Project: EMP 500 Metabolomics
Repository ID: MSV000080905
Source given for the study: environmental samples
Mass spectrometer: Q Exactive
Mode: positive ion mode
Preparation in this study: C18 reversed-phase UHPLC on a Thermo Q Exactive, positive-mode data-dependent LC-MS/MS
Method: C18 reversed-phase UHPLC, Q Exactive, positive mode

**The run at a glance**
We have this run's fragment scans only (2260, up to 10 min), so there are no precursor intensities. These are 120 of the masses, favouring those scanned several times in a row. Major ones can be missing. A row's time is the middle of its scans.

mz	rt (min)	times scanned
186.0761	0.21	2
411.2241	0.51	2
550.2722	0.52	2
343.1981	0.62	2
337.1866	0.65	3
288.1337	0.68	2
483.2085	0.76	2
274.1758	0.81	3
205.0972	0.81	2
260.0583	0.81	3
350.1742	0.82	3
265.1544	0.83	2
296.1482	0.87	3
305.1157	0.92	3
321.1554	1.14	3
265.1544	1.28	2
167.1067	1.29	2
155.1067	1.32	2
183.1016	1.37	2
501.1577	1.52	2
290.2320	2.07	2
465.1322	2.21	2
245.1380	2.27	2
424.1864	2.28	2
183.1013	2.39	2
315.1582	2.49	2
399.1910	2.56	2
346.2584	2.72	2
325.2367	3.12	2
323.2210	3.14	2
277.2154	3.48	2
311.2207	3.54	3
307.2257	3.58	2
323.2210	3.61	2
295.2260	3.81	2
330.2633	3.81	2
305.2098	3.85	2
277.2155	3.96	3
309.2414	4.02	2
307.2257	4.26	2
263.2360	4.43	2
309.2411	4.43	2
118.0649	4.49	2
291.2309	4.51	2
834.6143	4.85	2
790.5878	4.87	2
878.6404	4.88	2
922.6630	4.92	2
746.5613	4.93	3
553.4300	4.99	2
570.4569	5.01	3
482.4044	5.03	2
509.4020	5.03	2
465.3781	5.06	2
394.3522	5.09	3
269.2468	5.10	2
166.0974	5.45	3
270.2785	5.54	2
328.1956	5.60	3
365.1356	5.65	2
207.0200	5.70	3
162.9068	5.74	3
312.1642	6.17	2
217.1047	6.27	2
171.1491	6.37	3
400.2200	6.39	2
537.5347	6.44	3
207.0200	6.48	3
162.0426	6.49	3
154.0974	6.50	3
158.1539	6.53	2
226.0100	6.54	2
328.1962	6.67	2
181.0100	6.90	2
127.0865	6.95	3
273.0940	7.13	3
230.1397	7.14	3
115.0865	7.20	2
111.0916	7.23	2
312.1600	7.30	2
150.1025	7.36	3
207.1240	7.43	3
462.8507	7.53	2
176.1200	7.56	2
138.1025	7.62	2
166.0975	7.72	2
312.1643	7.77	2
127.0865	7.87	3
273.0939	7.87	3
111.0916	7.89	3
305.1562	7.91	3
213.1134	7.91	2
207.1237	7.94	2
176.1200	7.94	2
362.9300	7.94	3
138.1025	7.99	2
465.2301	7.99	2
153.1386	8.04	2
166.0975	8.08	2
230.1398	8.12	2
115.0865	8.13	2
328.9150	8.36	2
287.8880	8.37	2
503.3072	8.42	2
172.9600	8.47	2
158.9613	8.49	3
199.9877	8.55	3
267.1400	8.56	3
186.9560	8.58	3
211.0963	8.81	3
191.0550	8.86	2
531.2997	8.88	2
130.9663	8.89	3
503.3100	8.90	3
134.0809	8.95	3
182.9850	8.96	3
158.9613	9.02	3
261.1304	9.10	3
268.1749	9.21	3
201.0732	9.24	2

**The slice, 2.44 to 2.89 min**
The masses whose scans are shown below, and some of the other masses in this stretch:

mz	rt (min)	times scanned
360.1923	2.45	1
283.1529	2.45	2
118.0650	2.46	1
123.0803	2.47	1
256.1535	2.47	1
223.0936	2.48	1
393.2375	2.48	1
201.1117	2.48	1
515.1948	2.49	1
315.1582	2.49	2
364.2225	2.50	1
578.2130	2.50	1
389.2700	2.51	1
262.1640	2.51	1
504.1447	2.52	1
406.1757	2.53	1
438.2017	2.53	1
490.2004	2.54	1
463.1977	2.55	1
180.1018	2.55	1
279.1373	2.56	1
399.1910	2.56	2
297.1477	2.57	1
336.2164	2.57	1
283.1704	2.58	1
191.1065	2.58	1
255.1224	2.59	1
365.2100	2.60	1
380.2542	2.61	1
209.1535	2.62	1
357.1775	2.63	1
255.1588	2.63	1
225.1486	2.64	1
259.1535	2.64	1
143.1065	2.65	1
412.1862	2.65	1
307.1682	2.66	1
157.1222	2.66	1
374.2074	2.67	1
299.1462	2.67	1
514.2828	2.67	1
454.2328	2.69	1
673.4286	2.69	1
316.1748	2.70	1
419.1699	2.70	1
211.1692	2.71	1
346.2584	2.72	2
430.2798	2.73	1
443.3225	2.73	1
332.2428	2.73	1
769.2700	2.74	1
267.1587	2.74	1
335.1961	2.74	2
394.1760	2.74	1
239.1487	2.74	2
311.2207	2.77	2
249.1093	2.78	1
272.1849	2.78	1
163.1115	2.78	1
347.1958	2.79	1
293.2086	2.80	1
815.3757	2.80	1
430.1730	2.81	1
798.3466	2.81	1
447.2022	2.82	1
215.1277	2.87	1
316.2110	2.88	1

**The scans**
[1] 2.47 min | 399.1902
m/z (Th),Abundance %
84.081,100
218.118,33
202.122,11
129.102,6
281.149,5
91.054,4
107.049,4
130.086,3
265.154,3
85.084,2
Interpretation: Ion C22H27N2O5+, likely [M+H]+ of C22H26N2O5; structure open. Estimated probability 0.99.
Fragment ions: 84.081 = C5H10N+ | 129.102 = C6H13N2O+ | 202.122 = C13H16NO+ | 218.118 = C13H16NO2+ | 281.149 = C14H21N2O4+
Structure candidates for C22H26N2O5 [M+H]+, most likely first: O=C(Cc1ccccc1)NCCCCC(NC(=O)Cc1ccc(O)cc1)C(=O)O (in silico), p=0.18 | none of these, p=0.82

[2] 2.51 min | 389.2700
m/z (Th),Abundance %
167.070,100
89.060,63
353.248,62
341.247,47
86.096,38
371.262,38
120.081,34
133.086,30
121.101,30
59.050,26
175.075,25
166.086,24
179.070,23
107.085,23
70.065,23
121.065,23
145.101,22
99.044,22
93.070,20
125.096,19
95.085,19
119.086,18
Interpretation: Mass differences fit 2 H2O to 353.248. Small ions: 145.101 C11H13+, 121.101 C9H13+, 120.081 C8H10N+, 119.086 C9H11+, 107.085 C8H11+, 95.085 C7H11+, 93.070 C7H9+, 89.060 C4H9O2+, 86.096 C5H12N+, 70.065 C4H8N+, 59.050 C3H7O+. Often a marker: 120.081 (phenylalanine immonium), 89.060 (polyethylene glycol unit), 86.096 (leucine or isoleucine immonium); isomers are possible. Formula: undetermined. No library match.

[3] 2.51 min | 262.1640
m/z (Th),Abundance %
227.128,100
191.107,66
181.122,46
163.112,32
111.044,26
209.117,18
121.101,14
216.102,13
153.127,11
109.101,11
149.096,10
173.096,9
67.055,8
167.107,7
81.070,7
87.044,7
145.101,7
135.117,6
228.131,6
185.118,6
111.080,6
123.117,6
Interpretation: Ion C12H24NO5+, likely [M+NH4]+ of C12H20O5; structure open. Estimated probability 0.98.
Fragment ions: 67.055 = C5H7+ | 81.070 = C6H9+ | 87.044 = C4H7O2+ | 109.101 = C8H13+ | 111.044 = C6H7O2+ | 111.080 = C7H11O+ | 121.101 = C9H13+ | 123.117 = C9H15+ | 135.117 = C10H15+ | 145.101 = C11H13+ | 149.096 = C10H13O+ | 153.127 = C10H17O+ | 163.112 = C11H15O+ | 167.107 = C10H15O2+ | 173.096 = C12H13O+ | 181.122 = C11H17O2+ | 185.118 = C10H17O3+ | 191.107 = C12H15O2+ | 209.117 = C12H17O3+ | 227.128 = C12H19O4+

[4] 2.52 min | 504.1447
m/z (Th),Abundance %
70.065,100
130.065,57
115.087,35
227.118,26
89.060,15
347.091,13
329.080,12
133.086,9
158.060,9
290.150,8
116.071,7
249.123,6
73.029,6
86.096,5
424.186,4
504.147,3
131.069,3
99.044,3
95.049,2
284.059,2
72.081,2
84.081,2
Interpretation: Small ions: 133.086 C6H13O3+, 130.065 C9H8N+, 116.071 C5H10NO2+, 115.087 C5H11N2O+, 89.060 C4H9O2+, 86.096 C5H12N+, 73.029 C3H5O2+, 70.065 C4H8N+. Often a marker: 130.065 (indole methylene), 89.060 (polyethylene glycol unit), 70.065 (proline immonium); isomers are possible. Formula: undetermined. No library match.

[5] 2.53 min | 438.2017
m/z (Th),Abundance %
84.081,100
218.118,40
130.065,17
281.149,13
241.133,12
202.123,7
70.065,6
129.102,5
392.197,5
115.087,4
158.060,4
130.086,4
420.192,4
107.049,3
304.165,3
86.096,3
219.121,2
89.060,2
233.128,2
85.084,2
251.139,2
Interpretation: Ion C24H28N3O5+, likely [M+H]+ of C24H27N3O5; structure open. Estimated probability 0.99.
Fragment ions: 70.065 = C4H8N+ | 84.081 = C5H10N+ | 115.087 = C5H11N2O+ | 129.102 = C6H13N2O+ | 130.065 = C9H8N+ | 130.086 = C6H12NO2+ | 158.060 = C10H8NO+ | 202.123 = C13H16NO+ | 218.118 = C13H16NO2+ | 241.133 = C15H17N2O+ | 281.149 = C14H21N2O4+ | 392.197 = C23H26N3O3+

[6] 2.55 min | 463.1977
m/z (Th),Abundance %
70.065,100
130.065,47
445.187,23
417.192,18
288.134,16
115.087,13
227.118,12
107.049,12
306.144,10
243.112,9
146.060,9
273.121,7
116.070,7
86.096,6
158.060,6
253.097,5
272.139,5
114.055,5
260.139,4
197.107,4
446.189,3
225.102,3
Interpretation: Composition C25H27N4O5+; not identified further. Estimated probability 0.97.
Fragment ions: 70.065 = C4H8N+ | 86.096 = C5H12N+ | 107.049 = C7H7O+ | 114.055 = C5H8NO2+ | 115.087 = C5H11N2O+ | 116.070 = C5H10NO2+ | 130.065 = C9H8N+ | 146.060 = C9H8NO+ | 158.060 = C10H8NO+ | 197.107 = C13H13N2+ | 227.118 = C14H15N2O+ | 243.112 = C14H15N2O2+ | 253.097 = C15H13N2O2+ | 260.139 = C14H18N3O2+ | 272.139 = C15H18N3O2+ | 273.121 = C10H17N4O5+ | 288.134 = C15H18N3O3+ | 306.144 = C15H20N3O4+ | 417.192 = C24H25N4O3+ | 445.187 = C25H25N4O4+

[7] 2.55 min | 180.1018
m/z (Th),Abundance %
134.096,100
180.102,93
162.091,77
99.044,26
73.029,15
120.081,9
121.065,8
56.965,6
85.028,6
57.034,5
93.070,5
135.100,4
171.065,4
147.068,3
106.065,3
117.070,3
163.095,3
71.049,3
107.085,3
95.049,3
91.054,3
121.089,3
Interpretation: Ion C10H14NO2+, likely [M+H]+ of C10H13NO2; structure open. Estimated probability 0.85.
Fragment ions: 57.034 = C3H5O+ | 73.029 = C3H5O2+ | 85.028 = C4H5O2+ | 93.070 = C7H9+ | 99.044 = C5H7O2+ | 120.081 = C8H10N+ | 121.065 = C8H9O+ | 134.096 = C9H12N+ | 162.091 = C10H12NO+ | 180.102 = C10H14NO2+ (precursor)

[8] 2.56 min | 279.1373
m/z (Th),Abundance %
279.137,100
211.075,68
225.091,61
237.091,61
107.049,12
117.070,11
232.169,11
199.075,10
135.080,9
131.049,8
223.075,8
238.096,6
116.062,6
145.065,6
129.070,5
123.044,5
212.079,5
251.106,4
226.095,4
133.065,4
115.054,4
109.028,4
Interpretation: Ion C19H19O2+, likely [M+H]+ of C19H18O2; structure open. Estimated probability 0.90.
Fragment ions: 107.049 = C7H7O+ | 109.028 = C6H5O2+ | 115.054 = C9H7+ | 117.070 = C9H9+ | 123.044 = C7H7O2+ | 129.070 = C10H9+ | 131.049 = C9H7O+ | 133.065 = C9H9O+ | 135.080 = C9H11O+ | 145.065 = C10H9O+ | 199.075 = C13H11O2+ | 211.075 = C14H11O2+ | 223.075 = C15H11O2+ | 225.091 = C15H13O2+ | 237.091 = C16H13O2+ | 251.106 = C17H15O2+ | 279.137 = C19H19O2+ (precursor)

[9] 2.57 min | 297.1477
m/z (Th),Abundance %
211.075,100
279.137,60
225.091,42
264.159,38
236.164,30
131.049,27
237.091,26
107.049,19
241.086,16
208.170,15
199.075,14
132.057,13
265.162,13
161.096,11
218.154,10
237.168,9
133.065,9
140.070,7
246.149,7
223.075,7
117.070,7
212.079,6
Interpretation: Composition C19H21O3+; not identified further. Estimated probability 1.00.
Fragment ions: 107.049 = C7H7O+ | 117.070 = C9H9+ | 131.049 = C9H7O+ | 132.057 = C9H8O+• | 133.065 = C9H9O+ | 161.096 = C11H13O+ | 199.075 = C13H11O2+ | 211.075 = C14H11O2+ | 223.075 = C15H11O2+ | 225.091 = C15H13O2+ | 237.091 = C16H13O2+ | 241.086 = C15H13O3+ | 279.137 = C19H19O2+

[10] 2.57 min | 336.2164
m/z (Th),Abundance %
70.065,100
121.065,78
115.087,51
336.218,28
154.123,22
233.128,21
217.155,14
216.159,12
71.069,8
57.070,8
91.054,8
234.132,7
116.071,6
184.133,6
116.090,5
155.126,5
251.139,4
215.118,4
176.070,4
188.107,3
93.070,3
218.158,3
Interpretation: Ion formula probably C19H30NO4+. Estimated probability 0.57.
Fragment ions: 57.070 = C4H9+ | 70.065 = C4H8N+ | 91.054 = C7H7+ | 116.071 = C5H10NO2+ | 121.065 = C8H9O+ | 154.123 = C9H16NO+ | 184.133 = C10H18NO2+ | 216.159 = C11H22NO3+ | 336.218 = C19H30NO4+ (precursor)

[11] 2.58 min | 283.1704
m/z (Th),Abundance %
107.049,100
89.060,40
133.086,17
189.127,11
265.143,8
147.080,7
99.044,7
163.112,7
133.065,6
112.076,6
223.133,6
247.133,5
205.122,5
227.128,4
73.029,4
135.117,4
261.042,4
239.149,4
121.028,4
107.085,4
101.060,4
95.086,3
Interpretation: Composition C19H23O2+; not identified further. Estimated probability 0.99.
Fragment ions: 73.029 = C3H5O2+ | 99.044 = C5H7O2+ | 107.049 = C7H7O+ | 121.028 = C7H5O2+ | 133.065 = C9H9O+ | 135.117 = C10H15+ | 147.080 = C10H11O+ | 163.112 = C11H15O+ | 189.127 = C13H17O+ | 205.122 = C13H17O2+

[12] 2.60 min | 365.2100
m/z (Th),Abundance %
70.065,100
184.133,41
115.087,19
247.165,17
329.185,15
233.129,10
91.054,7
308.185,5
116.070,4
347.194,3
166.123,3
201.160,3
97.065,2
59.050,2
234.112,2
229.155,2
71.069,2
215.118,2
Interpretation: Small ions: 115.087 C5H11N2O+, 91.054 C7H7+, 70.065 C4H8N+. Often a marker: 70.065 (proline immonium); isomers are possible. Formula: undetermined. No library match.

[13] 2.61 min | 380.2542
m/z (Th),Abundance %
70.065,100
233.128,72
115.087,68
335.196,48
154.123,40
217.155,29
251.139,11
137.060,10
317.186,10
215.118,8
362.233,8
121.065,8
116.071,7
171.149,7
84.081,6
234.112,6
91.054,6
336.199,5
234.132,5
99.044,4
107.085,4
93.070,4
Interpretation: Ion formula probably C20H34N3O4+. Estimated probability 0.59.
Fragment ions: 70.065 = C4H8N+ | 84.081 = C5H10N+ | 91.054 = C7H7+ | 99.044 = C5H7O2+ | 107.085 = C8H11+ | 115.087 = C5H11N2O+ | 116.071 = C5H10NO2+ | 121.065 = C8H9O+ | 137.060 = C8H9O2+ | 154.123 = C9H16NO+ | 171.149 = C9H19N2O+ | 217.155 = C10H21N2O3+ | 233.128 = C13H17N2O2+ | 234.112 = C13H16NO3+ | 251.139 = C13H19N2O3+ | 317.186 = C18H25N2O3+ | 335.196 = C18H27N2O4+

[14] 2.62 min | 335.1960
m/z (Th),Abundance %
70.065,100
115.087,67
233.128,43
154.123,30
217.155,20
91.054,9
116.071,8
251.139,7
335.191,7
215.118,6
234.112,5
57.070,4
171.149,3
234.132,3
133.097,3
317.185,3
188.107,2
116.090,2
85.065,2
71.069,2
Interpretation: Formula only (level 4): ion C18H27N2O4+; adduct uncertain.
Fragment ions: 57.070 = C4H9+ | 70.065 = C4H8N+ | 91.054 = C7H7+ | 115.087 = C5H11N2O+ | 116.071 = C5H10NO2+ | 154.123 = C9H16NO+ | 215.118 = C13H15N2O+ | 217.155 = C10H21N2O3+ | 233.128 = C13H17N2O2+ | 234.112 = C13H16NO3+ | 251.139 = C13H19N2O3+

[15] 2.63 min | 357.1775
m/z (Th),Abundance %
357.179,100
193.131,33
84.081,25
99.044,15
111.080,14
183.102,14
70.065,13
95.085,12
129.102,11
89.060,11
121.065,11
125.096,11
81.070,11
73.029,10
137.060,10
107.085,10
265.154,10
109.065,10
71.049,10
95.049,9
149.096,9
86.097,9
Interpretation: Small ions: 129.102 C6H13N2O+, 107.085 C8H11+, 95.085 C7H11+, 95.049 C6H7O+, 89.060 C4H9O2+, 86.097 C5H12N+, 84.081 C5H10N+, 81.070 C6H9+, 73.029 C3H5O2+, 71.049 C4H7O+, 70.065 C4H8N+. Often a marker: 89.060 (polyethylene glycol unit), 86.097 (leucine or isoleucine immonium), 84.081 (lysine or pipecolate immonium); isomers are possible. Formula: undetermined. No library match.

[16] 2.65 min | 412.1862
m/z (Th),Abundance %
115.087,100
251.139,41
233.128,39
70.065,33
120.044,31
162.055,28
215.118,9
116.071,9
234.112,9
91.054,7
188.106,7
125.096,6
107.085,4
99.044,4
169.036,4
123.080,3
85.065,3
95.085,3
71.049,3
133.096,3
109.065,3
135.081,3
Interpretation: Ion C22H26N3O5+, likely [M+H]+ of C22H25N3O5; structure open. Estimated probability 0.95.
Fragment ions: 70.065 = C4H8N+ | 91.054 = C7H7+ | 99.044 = C5H7O2+ | 107.085 = C8H11+ | 115.087 = C5H11N2O+ | 116.071 = C5H10NO2+ | 120.044 = C7H6NO+ | 125.096 = C8H13O+ | 162.055 = C9H8NO2+ | 188.106 = C12H14NO+ | 215.118 = C13H15N2O+ | 233.128 = C13H17N2O2+ | 234.112 = C13H16NO3+ | 251.139 = C13H19N2O3+

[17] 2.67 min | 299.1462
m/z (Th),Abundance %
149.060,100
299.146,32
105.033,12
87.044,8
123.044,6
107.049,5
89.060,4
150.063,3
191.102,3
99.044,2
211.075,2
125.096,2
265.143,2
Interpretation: [M+H]+ of C15H22O6; best candidate, uncertain: 2-[2-[2-(2-hydroxyethoxy)ethoxy]ethoxy]ethyl benzoate, O=C(OCCOCCOCCOCCO)c1ccccc1. Estimated probability 0.62.
Fragment ions: 87.044 = C4H7O2+ | 89.060 = C4H9O2+ | 105.033 = C7H5O+ | 107.049 = C7H7O+ | 123.044 = C7H7O2+ | 149.060 = C9H9O2+ | 299.146 = C15H23O6+ (precursor)
Structure candidates for C15H22O6 [M+H]+, most likely first: 2-[2-[2-(2-hydroxyethoxy)ethoxy]ethoxy]ethyl benzoate, O=C(OCCOCCOCCOCCO)c1ccccc1, p=0.62 | none of these, p=0.38

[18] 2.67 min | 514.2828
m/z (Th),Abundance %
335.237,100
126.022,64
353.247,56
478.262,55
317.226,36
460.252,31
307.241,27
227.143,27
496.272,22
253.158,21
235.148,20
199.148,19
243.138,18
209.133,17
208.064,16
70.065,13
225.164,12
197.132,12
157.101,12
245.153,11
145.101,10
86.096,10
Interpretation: Ion C26H44NO7S+, likely [M+H]+ of C26H43NO7S; structure open. Estimated probability 0.90. Class: Steroids and steroid derivatives.
Fragment ions: 70.065 = C4H8N+ | 86.096 = C5H12N+ | 126.022 = C2H8NO3S+ | 145.101 = C11H13+ | 157.101 = C12H13+ | 197.132 = C15H17+ | 199.148 = C15H19+ | 208.064 = C7H14NO4S+ | 209.133 = C16H17+ | 225.164 = C17H21+ | 227.143 = C16H19O+ | 235.148 = C18H19+ | 243.138 = C16H19O2+ | 245.153 = C16H21O2+ | 253.158 = C18H21O+ | 307.241 = C23H31+ | 317.226 = C24H29+ | 335.237 = C24H31O+ | 353.247 = C24H33O2+ | 460.252 = C26H38NO4S+ | 478.262 = C26H40NO5S+ | 496.272 = C26H42NO6S+
Structure candidates for C26H43NO7S [M+H]+, most likely first: 7-oxo-taurodeoxycholate, CC(CCC(=O)NCCS(=O)(=O)O)C1CCC2C3C(=O)CC4CC(O)CCC4(C)C3CC(O)C12C, p=0.07 | CC(CCC(=O)NCCS(=O)(=O)O)C1CCC2C3C(=O)C(O)C4CC(O)CCC4(C)C3CCC12C (in silico), p=0.06 | none of these, p=0.87

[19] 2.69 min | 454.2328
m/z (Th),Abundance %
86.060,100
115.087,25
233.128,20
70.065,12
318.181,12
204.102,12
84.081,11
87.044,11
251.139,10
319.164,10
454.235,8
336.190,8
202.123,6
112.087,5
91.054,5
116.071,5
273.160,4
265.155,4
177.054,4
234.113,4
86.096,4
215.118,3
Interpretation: Ion C25H32N3O5+, likely [M+H]+ of C25H31N3O5; structure open. Estimated probability 0.70.
Fragment ions: 70.065 = C4H8N+ | 84.081 = C5H10N+ | 86.060 = C4H8NO+ | 87.044 = C4H7O2+ | 91.054 = C7H7+ | 112.087 = C5H10N3+ | 115.087 = C5H11N2O+ | 116.071 = C5H10NO2+ | 177.054 = C10H9O3+ | 202.123 = C13H16NO+ | 204.102 = C12H14NO2+ | 233.128 = C13H17N2O2+ | 251.139 = C13H19N2O3+ | 265.155 = C14H21N2O3+ | 273.160 = C16H21N2O2+ | 318.181 = C17H24N3O3+ | 319.164 = C17H23N2O4+ | 336.190 = C17H26N3O4+ | 454.235 = C25H32N3O5+ (precursor)

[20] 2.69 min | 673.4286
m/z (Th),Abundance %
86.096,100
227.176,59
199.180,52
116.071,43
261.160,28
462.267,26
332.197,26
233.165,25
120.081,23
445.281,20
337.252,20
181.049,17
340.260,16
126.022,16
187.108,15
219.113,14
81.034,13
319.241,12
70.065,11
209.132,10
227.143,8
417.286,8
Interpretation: Small ions: 120.081 C8H10N+, 116.071 C5H10NO2+, 86.096 C5H12N+, 81.034 C5H5O+, 70.065 C4H8N+. Often a marker: 120.081 (phenylalanine immonium), 86.096 (leucine or isoleucine immonium); isomers are possible. Formula: undetermined. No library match.

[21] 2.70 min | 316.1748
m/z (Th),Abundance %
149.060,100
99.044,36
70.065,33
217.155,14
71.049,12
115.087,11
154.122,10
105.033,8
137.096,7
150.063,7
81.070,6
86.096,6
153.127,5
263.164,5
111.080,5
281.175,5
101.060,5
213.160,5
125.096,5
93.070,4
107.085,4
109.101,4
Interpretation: Comes out with scan 17, and together they fit one molecule, C15H22O6, as [M+H]+ there and [M+NH4]+ here. The ion is then C15H26NO6+.
Fragment ions: 71.049 = C4H7O+ | 81.070 = C6H9+ | 93.070 = C7H9+ | 99.044 = C5H7O2+ | 101.060 = C5H9O2+ | 105.033 = C7H5O+ | 107.085 = C8H11+ | 109.101 = C8H13+ | 111.080 = C7H11O+ | 125.096 = C8H13O+ | 137.096 = C9H13O+ | 149.060 = C9H9O2+ | 153.127 = C10H17O+ | 154.122 = C9H16NO+

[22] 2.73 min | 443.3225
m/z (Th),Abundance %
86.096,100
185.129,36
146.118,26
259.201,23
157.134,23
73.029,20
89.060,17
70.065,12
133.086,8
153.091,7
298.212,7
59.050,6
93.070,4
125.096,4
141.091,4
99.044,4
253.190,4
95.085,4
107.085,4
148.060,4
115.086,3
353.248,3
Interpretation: Ion C22H43N4O5+, likely [M+H]+ of C22H42N4O5; structure open. Estimated probability 0.93.
Fragment ions: 59.050 = C3H7O+ | 70.065 = C4H8N+ | 73.029 = C3H5O2+ | 86.096 = C5H12N+ | 93.070 = C7H9+ | 125.096 = C8H13O+ | 146.118 = C7H16NO2+ | 153.091 = C9H13O2+ | 157.134 = C8H17N2O+ | 185.129 = C9H17N2O2+ | 259.201 = C13H27N2O3+ | 298.212 = C15H28N3O3+

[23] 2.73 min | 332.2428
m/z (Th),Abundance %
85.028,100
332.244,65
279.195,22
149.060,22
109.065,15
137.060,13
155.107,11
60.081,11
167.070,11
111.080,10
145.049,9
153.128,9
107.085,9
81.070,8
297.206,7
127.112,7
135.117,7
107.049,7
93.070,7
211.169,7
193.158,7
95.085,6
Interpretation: acylcarnitine; CAR 10:0;O; C17H33NO5; [M+H]+. The places of the oxygens and of any double bond are not determined.
Fragment ions: 60.081 = C3H10N+ | 81.070 = C6H9+ | 85.028 = C4H5O2+ | 93.070 = C7H9+ | 95.085 = C7H11+ | 107.049 = C7H7O+ | 107.085 = C8H11+ | 109.065 = C7H9O+ | 111.080 = C7H11O+ | 127.112 = C8H15O+ | 135.117 = C10H15+ | 137.060 = C8H9O2+ | 145.049 = C6H9O4+ | 149.060 = C9H9O2+ | 153.128 = C10H17O+ | 155.107 = C9H15O2+ | 167.070 = C9H11O3+ | 211.169 = C13H23O2+ | 279.195 = C17H27O3+ | 297.206 = C17H29O4+ | 332.244 = C17H34NO5+ (precursor)

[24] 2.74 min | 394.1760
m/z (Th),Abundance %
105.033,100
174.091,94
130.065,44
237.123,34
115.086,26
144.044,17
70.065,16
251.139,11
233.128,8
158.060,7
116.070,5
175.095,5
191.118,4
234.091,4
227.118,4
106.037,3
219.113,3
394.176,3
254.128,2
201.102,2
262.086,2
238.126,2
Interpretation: Ion C22H24N3O4+, likely [M+H]+ of C22H23N3O4; structure open. Estimated probability 0.99.
Fragment ions: 70.065 = C4H8N+ | 105.033 = C7H5O+ | 115.086 = C5H11N2O+ | 116.070 = C5H10NO2+ | 130.065 = C9H8N+ | 144.044 = C9H6NO+ | 158.060 = C10H8NO+ | 174.091 = C11H12NO+ | 191.118 = C11H15N2O+ | 233.128 = C13H17N2O2+ | 237.123 = C12H17N2O3+ | 251.139 = C13H19N2O3+ | 394.176 = C22H24N3O4+ (precursor)
Structure candidates for C22H23N3O4 [M+H]+, most likely first: O=C(Cc1c[nH]c2ccccc12)NC(CCCNC(=O)c1ccccc1)C(=O)O (in silico), p=0.12 | O=C(Cc1c[nH]c2ccccc12)NCCCC(NC(=O)c1ccccc1)C(=O)O (in silico), p=0.07 | none of these, p=0.81

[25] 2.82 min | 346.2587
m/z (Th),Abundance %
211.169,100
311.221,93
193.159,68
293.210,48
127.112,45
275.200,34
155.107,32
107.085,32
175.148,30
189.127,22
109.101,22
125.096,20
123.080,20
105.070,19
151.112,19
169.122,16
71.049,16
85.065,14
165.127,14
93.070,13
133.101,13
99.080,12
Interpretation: Ion C18H36NO5+, likely [M+NH4]+ of C18H32O5; structure open. Estimated probability 0.92.
Fragment ions: 71.049 = C4H7O+ | 85.065 = C5H9O+ | 93.070 = C7H9+ | 99.080 = C6H11O+ | 105.070 = C8H9+ | 107.085 = C8H11+ | 109.101 = C8H13+ | 123.080 = C8H11O+ | 125.096 = C8H13O+ | 127.112 = C8H15O+ | 133.101 = C10H13+ | 151.112 = C10H15O+ | 155.107 = C9H15O2+ | 165.127 = C11H17O+ | 169.122 = C10H17O2+ | 175.148 = C13H19+ | 189.127 = C13H17O+ | 211.169 = C13H23O2+ | 275.200 = C18H27O2+ | 293.210 = C18H29O3+ | 311.221 = C18H31O4+

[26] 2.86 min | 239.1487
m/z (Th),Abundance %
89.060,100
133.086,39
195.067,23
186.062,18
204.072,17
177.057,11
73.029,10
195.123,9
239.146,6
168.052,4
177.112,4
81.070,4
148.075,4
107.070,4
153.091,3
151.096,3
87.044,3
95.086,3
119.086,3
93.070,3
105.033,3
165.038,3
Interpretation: Tentatively pentaethylene glycol, OCCOCCOCCOCCOCCO or a related isomer (C10H22O6, [M+H]+). Estimated probability 0.58.
Fragment ions: 73.029 = C3H5O2+ | 81.070 = C6H9+ | 89.060 = C4H9O2+ | 133.086 = C6H13O3+ | 177.112 = C8H17O4+ | 195.123 = C8H19O5+ | 239.146 = C10H23O6+ (precursor)
Structure candidates for C10H22O6 [M+H]+, most likely first: pentaethylene glycol, OCCOCCOCCOCCOCCO, p=0.43 | 2-[2-[1-[2-(2-hydroxyethoxy)ethoxy]ethoxy]ethoxy]ethanol, CC(OCCOCCO)OCCOCCO, p=0.03 | none of these, p=0.54

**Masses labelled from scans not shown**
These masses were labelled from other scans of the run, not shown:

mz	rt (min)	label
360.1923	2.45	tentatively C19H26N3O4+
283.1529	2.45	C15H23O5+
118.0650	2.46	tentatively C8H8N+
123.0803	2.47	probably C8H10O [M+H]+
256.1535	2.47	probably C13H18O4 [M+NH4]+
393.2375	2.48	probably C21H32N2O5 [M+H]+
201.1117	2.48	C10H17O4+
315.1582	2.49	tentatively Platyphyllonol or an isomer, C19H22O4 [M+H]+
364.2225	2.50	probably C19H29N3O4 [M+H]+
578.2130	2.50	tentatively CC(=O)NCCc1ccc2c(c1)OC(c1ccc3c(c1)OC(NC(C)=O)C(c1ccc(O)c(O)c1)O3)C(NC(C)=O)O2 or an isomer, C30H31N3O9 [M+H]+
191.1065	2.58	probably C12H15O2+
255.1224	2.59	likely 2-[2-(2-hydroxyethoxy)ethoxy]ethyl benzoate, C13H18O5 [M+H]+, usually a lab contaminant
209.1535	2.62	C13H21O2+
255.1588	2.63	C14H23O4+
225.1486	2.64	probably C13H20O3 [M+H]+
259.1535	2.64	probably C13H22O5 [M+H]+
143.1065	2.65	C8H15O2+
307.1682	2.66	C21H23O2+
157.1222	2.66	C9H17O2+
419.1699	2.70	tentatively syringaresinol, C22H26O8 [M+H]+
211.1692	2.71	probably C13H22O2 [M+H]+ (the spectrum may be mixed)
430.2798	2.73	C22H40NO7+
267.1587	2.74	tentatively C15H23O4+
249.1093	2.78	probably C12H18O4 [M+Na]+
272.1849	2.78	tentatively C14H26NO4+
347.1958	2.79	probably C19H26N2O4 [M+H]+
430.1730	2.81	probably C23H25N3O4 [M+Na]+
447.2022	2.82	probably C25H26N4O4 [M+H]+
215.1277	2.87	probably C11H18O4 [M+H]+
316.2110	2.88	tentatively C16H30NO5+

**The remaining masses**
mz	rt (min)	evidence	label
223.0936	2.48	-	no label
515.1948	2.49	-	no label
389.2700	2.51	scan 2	no label
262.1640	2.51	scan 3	probably C12H20O5 [M+NH4]+
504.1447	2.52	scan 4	no label
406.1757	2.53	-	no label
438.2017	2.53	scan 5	probably C24H27N3O5 [M+H]+
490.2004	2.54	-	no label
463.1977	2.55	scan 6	C25H27N4O5+
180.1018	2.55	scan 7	probably C10H13NO2 [M+H]+
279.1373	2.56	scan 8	probably C19H18O2 [M+H]+
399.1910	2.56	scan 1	probably C22H26N2O5 [M+H]+
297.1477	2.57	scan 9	C19H21O3+
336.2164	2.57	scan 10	tentatively C19H30NO4+
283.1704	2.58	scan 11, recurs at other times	C19H23O2+ (perhaps background, or a peak's tail)
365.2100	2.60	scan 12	no label
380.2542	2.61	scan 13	tentatively C20H34N3O4+
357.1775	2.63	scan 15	no label
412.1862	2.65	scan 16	probably C22H25N3O5 [M+H]+
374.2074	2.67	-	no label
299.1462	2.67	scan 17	tentatively 2-[2-[2-(2-hydroxyethoxy)ethoxy]ethoxy]ethyl benzoate, C15H22O6 [M+H]+, usually a lab contaminant
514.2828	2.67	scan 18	probably C26H43NO7S [M+H]+
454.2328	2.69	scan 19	probably C25H31N3O5 [M+H]+
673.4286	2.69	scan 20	no label
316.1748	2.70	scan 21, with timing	probably [M+NH4]+ of the molecule that gives 299.1462 (C15H22O6), usually a lab contaminant
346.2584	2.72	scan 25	probably C18H32O5 [M+NH4]+
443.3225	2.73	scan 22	probably C22H42N4O5 [M+H]+
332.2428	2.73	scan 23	CAR 10:0;O, C17H33NO5 [M+H]+
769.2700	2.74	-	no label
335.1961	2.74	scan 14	C18H27N2O4+
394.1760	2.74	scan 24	probably C22H23N3O4 [M+H]+
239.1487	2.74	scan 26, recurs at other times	tentatively pentaethylene glycol or an isomer, C10H22O6 [M+H]+, usually a lab contaminant (perhaps background, or a peak's tail)
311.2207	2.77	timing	probably [M+H-H2O]+ of the molecule that gives 346.2584 (C18H32O5)
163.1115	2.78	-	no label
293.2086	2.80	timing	probably [M+H-2H2O]+ of the molecule that gives 346.2584 (C18H32O5)
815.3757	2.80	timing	probably [2M+H]+ of the molecule that gives 430.1730 (C23H25N3O4)
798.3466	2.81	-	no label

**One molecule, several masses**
- At 2.67 min, 2 masses probably come from one molecule, tentatively 2-[2-[2-(2-hydroxyethoxy)ethoxy]ethoxy]ethyl benzoate (C15H22O6), usually a lab contaminant: 299.1462 [M+H]+ and 316.1748 [M+NH4]+.
- At 2.72 min, 3 masses probably come from one molecule, C18H32O5: 346.2584 [M+NH4]+, 311.2207 [M+H-H2O]+ and 293.2086 [M+H-2H2O]+.
- At 2.81 min, 2 masses probably come from one molecule, C23H25N3O4: 430.1730 [M+Na]+ and 815.3757 [2M+H]+.